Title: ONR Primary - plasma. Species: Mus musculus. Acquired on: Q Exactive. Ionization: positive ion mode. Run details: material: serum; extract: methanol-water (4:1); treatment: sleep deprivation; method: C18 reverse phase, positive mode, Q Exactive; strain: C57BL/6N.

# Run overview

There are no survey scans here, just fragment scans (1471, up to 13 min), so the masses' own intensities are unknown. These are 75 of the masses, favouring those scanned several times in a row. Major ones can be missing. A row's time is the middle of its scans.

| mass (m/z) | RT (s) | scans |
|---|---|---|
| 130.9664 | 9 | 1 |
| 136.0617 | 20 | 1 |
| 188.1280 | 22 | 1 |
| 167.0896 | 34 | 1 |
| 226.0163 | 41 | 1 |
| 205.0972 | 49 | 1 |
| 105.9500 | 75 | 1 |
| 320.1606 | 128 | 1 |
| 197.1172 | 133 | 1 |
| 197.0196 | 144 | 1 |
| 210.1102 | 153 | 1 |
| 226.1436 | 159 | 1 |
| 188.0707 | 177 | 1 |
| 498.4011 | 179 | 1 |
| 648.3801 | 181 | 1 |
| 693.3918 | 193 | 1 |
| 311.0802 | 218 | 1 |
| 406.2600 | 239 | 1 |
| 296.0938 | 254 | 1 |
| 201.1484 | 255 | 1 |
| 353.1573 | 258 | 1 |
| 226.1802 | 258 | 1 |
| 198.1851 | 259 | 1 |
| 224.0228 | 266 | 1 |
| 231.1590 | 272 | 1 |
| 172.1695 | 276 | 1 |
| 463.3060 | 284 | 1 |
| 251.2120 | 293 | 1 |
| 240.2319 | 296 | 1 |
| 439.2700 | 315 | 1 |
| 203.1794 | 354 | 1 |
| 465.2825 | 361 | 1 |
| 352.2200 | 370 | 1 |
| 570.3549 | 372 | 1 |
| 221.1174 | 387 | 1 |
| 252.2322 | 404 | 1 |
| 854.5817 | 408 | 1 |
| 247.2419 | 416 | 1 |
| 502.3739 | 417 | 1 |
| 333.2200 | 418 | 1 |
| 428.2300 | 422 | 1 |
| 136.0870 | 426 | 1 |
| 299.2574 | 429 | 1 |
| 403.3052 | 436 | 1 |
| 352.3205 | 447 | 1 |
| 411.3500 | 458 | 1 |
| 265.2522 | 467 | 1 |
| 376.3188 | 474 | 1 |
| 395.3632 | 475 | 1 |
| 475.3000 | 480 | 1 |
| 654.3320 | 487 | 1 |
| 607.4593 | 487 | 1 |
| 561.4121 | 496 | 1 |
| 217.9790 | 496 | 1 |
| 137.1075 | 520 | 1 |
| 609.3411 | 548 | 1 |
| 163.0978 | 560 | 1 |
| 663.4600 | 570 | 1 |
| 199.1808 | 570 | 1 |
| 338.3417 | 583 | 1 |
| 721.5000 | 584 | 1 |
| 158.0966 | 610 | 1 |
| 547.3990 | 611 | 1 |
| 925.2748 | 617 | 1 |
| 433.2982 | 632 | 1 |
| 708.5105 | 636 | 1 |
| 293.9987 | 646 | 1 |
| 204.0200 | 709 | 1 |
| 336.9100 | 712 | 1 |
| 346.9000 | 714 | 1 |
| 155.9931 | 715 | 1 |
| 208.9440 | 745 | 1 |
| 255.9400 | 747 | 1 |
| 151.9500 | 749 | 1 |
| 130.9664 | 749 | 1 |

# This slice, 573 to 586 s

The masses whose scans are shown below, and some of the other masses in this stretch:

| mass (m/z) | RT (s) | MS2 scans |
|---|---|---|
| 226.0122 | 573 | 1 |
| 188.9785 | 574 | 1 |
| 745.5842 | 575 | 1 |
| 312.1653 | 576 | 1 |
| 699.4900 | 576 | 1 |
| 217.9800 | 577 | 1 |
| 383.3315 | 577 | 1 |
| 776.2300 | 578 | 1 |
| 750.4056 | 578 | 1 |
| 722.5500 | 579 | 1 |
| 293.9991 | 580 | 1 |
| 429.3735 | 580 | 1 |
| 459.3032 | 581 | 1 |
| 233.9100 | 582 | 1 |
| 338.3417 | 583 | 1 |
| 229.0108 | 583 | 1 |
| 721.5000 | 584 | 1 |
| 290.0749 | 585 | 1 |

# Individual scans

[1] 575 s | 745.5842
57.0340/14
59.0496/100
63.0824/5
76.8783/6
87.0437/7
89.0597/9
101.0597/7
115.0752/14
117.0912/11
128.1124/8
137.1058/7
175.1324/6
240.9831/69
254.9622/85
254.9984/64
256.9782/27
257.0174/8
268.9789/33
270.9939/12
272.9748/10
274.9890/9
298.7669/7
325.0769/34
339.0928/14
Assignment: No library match. No formula scored well. Fragments with one fitting formula: 117.0912 C6H13O2+, 101.0597 C5H9O2+, 89.0597 C4H9O2+, 87.0437 C4H7O2+, 59.0496 C3H7O+, 57.0340 C3H5O+.

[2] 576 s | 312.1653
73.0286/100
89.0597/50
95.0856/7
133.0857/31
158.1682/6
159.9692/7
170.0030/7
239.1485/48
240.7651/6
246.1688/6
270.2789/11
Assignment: Ion C12H26NO8+, likely [M+NH4]+ of C12H22O8; structure open. This scan alone may not settle the call. (p = 0.76).
Assigned peaks: 239.1485: C10H23O6+; 133.0857: C6H13O3+; 95.0856: C7H11+; 89.0597: C4H9O2+; 73.0286: C3H5O2+
Ranked candidates for C12H22O8 [M+NH4]+: O=COCCOCCOCCOCCOCCOC=O (in silico), p=12%; O=C(O)CCOCCOCCOCCOCCC(=O)O, p=4%; something else, p=84%

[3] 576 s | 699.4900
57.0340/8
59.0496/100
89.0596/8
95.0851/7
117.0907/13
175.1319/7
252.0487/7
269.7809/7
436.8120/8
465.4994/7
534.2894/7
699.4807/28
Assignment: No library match. Candidate ion formulas, none certain: C35H71O13+ 0.45. Fragments with one fitting formula: 95.0851 C7H11+, 89.0596 C4H9O2+, 59.0496 C3H7O+, 57.0340 C3H5O+.

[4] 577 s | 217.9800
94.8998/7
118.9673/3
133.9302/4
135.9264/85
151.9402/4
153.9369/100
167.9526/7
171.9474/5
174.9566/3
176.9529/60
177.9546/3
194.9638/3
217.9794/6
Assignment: Reads as inorganic or metal-containing ion. (p = 0.80)

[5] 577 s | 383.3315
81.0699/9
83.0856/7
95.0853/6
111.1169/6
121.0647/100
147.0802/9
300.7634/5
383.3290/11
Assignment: Tentative composition C27H43O+. This scan alone may not settle the call. (p = 0.58).
Assigned peaks: 383.3290: precursor; 147.0802: C10H11O+; 121.0647: C8H9O+; 111.1169: C8H15+; 95.0853: C7H11+; 83.0856: C6H11+; 81.0699: C6H9+
Ranked candidates for C27H42O [M+H]+: 3,5-cholestadien-7-one, CC(C)CCCC(C)C1CCC2C3C(=O)C=C4C=CCCC4(C)C3CCC12C, p=11%; CC(C)CCCC(C)C1CCC2C3=CC=C4CC(=O)CCC4(C)C3CCC21C, p=10%; something else, p=79%

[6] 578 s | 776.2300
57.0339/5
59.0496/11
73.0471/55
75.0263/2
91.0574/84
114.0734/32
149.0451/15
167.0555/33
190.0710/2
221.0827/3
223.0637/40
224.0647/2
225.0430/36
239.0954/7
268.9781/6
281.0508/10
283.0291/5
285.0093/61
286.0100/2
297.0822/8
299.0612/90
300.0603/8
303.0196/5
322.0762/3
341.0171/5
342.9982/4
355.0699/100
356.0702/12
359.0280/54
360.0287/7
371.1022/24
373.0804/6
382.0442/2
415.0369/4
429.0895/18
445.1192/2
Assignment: Reads as siloxane background ion. (p = 0.95)

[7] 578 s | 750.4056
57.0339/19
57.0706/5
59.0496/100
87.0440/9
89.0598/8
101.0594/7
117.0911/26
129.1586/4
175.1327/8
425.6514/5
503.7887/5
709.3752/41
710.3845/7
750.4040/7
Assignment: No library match. Candidate ion formulas, none certain: C37H61NNaO13+ 0.09. Fragments with one fitting formula: 117.0911 C6H13O2+, 89.0598 C4H9O2+, 87.0440 C4H7O2+, 59.0496 C3H7O+, 57.0339 C3H5O+.

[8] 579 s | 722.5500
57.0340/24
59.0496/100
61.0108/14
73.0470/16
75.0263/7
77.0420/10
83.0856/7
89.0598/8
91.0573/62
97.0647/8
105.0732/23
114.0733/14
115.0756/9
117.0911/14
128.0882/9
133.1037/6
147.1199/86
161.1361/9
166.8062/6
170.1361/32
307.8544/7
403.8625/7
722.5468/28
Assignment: Tentative composition C40H77NNaO8+. This ion alone may not settle the call. Some main peaks are unassigned, so the spectrum may be mixed.

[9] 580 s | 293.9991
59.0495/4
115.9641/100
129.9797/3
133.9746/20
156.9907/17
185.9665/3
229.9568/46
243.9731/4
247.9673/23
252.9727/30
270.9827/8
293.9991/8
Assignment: Reads as inorganic or metal-containing ion. (p = 0.80)

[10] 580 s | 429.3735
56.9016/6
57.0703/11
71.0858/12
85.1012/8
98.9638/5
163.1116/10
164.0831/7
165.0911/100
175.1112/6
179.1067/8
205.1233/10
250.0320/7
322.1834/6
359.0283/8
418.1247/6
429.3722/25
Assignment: Tentative composition C29H49O2+. (p = 0.81). Likely class: Prenol lipids.
Assigned peaks: 429.3722: precursor; 179.1067: C11H15O2+; 175.1112: C12H15O+; 165.0911: C10H13O2+; 163.1116: C11H15O+; 85.1012: C6H13+; 71.0858: C5H11+; 57.0703: C4H9+
Ranked candidates: Cc1c(C)c2c(c(C)c1O)CCC(C)(C=CCC(C)CCCC(C)CCCC(C)C)O2 as [M+H]+, p=20%; 13-hydroxy-alpha-tocopherol, Cc1c(C)c2c(c(C)c1O)CCC(C)(CCCC(C)CCCC(C)CCCC(C)CO)O2 as [M+H-H2O]+, p=4%; Cc1c(C)c2c(c(C)c1O)CCC(C)(CCCC(C)CCCC(C)CCCC(C)(C)O)O2 as [M+H-H2O]+, p=3%; Cc1c(C)c2c(c(C)c1O)CCC(C)(CCCC(C)CCCC(C)CCC1CC1C)O2 as [M+H]+, p=3%; something else, p=70%

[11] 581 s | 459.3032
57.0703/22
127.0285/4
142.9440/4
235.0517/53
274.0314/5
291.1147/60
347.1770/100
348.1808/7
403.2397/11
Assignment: Ion C28H44O3P+, likely [M+H]+ of C28H43O3P; structure open. (p = 0.89).
Assigned peaks: 403.2397: C24H36O3P+; 347.1770: C20H28O3P+; 291.1147: C16H20O3P+; 235.0517: C12H12O3P+; 57.0703: C4H9+
Ranked candidates for C28H43O3P [M+H]+: bis(2,4-ditert-butylphenyl) hydrogen phosphite, CC(C)(C)c1ccc(OP(O)Oc2ccc(C(C)(C)C)cc2C(C)(C)C)c(C(C)(C)C)c1, p=30%; bis(3,5-ditert-butylphenyl) hydrogen phosphite, CC(C)(C)c1cc(OP(O)Oc2cc(C(C)(C)C)cc(C(C)(C)C)c2)cc(C(C)(C)C)c1, p=3%; bis(3,4-ditert-butylphenyl) hydrogen phosphite, CC(C)(C)c1ccc(OP(O)Oc2ccc(C(C)(C)C)c(C(C)(C)C)c2)cc1C(C)(C)C, p=3%; something else, p=64%

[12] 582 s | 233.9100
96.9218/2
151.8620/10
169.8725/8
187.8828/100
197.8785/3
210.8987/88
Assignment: Reads as inorganic or metal-containing ion. (p = 0.80)

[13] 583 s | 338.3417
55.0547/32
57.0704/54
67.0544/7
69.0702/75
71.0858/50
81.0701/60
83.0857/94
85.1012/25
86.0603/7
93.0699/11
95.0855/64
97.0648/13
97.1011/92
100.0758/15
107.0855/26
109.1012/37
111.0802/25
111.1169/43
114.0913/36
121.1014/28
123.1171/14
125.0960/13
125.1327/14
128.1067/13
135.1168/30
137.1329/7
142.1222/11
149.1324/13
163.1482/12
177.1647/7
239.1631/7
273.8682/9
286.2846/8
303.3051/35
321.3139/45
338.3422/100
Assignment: Ion C22H44NO+, likely [M+H]+ of C22H43NO; structure open. (p = 0.94).
Assigned peaks: 338.3422: precursor; 321.3139: C22H41O+; 303.3051: C22H39+; 177.1647: C13H21+; 163.1482: C12H19+; 149.1324: C11H17+; 142.1222: C8H16NO+; 137.1329: C10H17+; 135.1168: C10H15+; 128.1067: C7H14NO+; 125.1327: C9H17+; 125.0960: C8H13O+; 123.1171: C9H15+; 121.1014: C9H13+; 114.0913: C6H12NO+; 111.1169: C8H15+; 111.0802: C7H11O+; 109.1012: C8H13+; 107.0855: C8H11+; 100.0758: C5H10NO+; 97.1011: C7H13+; 97.0648: C6H9O+; 95.0855: C7H11+; 93.0699: C7H9+; 86.0603: C4H8NO+; 85.1012: C6H13+; 83.0857: C6H11+; 81.0701: C6H9+; 71.0858: C5H11+; 69.0702: C5H9+; 67.0544: C5H7+; 57.0704: C4H9+; 55.0547: C4H7+

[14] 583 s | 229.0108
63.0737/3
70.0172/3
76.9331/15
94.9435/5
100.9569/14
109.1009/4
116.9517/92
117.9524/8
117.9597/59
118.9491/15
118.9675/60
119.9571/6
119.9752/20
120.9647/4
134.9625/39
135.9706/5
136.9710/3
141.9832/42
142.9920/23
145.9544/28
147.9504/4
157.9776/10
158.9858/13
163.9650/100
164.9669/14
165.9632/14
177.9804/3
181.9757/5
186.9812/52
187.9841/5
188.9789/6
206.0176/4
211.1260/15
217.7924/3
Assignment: Reads as inorganic or metal-containing ion. (p = 0.80)

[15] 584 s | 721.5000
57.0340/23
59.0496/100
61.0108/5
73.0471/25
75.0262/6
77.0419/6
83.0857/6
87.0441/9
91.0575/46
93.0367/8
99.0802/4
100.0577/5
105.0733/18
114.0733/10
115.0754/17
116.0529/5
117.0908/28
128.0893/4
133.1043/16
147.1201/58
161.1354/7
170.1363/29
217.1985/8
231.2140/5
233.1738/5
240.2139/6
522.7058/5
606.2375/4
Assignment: Tentative composition C40H74KO8+. This ion alone may not settle the call. Some main peaks are unassigned, so the spectrum may be mixed.

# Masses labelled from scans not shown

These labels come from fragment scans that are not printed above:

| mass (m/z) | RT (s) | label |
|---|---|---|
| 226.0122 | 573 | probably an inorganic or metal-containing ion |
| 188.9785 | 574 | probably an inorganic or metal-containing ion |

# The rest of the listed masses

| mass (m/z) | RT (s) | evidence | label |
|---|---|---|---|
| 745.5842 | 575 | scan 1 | unknown |
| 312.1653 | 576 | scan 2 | probably C12H22O8 [M+NH4]+ |
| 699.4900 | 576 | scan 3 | unknown |
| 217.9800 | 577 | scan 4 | probably an inorganic or metal-containing ion |
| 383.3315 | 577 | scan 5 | tentatively C27H43O+ |
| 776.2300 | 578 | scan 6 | probably a siloxane background ion |
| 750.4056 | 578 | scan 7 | unknown |
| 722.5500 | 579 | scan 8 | tentatively C40H77NNaO8+ (the spectrum may be mixed) |
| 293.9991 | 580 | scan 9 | probably an inorganic or metal-containing ion |
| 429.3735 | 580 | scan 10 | tentatively C29H49O2+ |
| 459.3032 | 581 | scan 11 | probably C28H43O3P [M+H]+ |
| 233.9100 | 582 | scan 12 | probably an inorganic or metal-containing ion |
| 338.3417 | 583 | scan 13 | probably C22H43NO [M+H]+ |
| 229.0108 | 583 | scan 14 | probably an inorganic or metal-containing ion |
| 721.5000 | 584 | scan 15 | tentatively C40H74KO8+ (the spectrum may be mixed) |
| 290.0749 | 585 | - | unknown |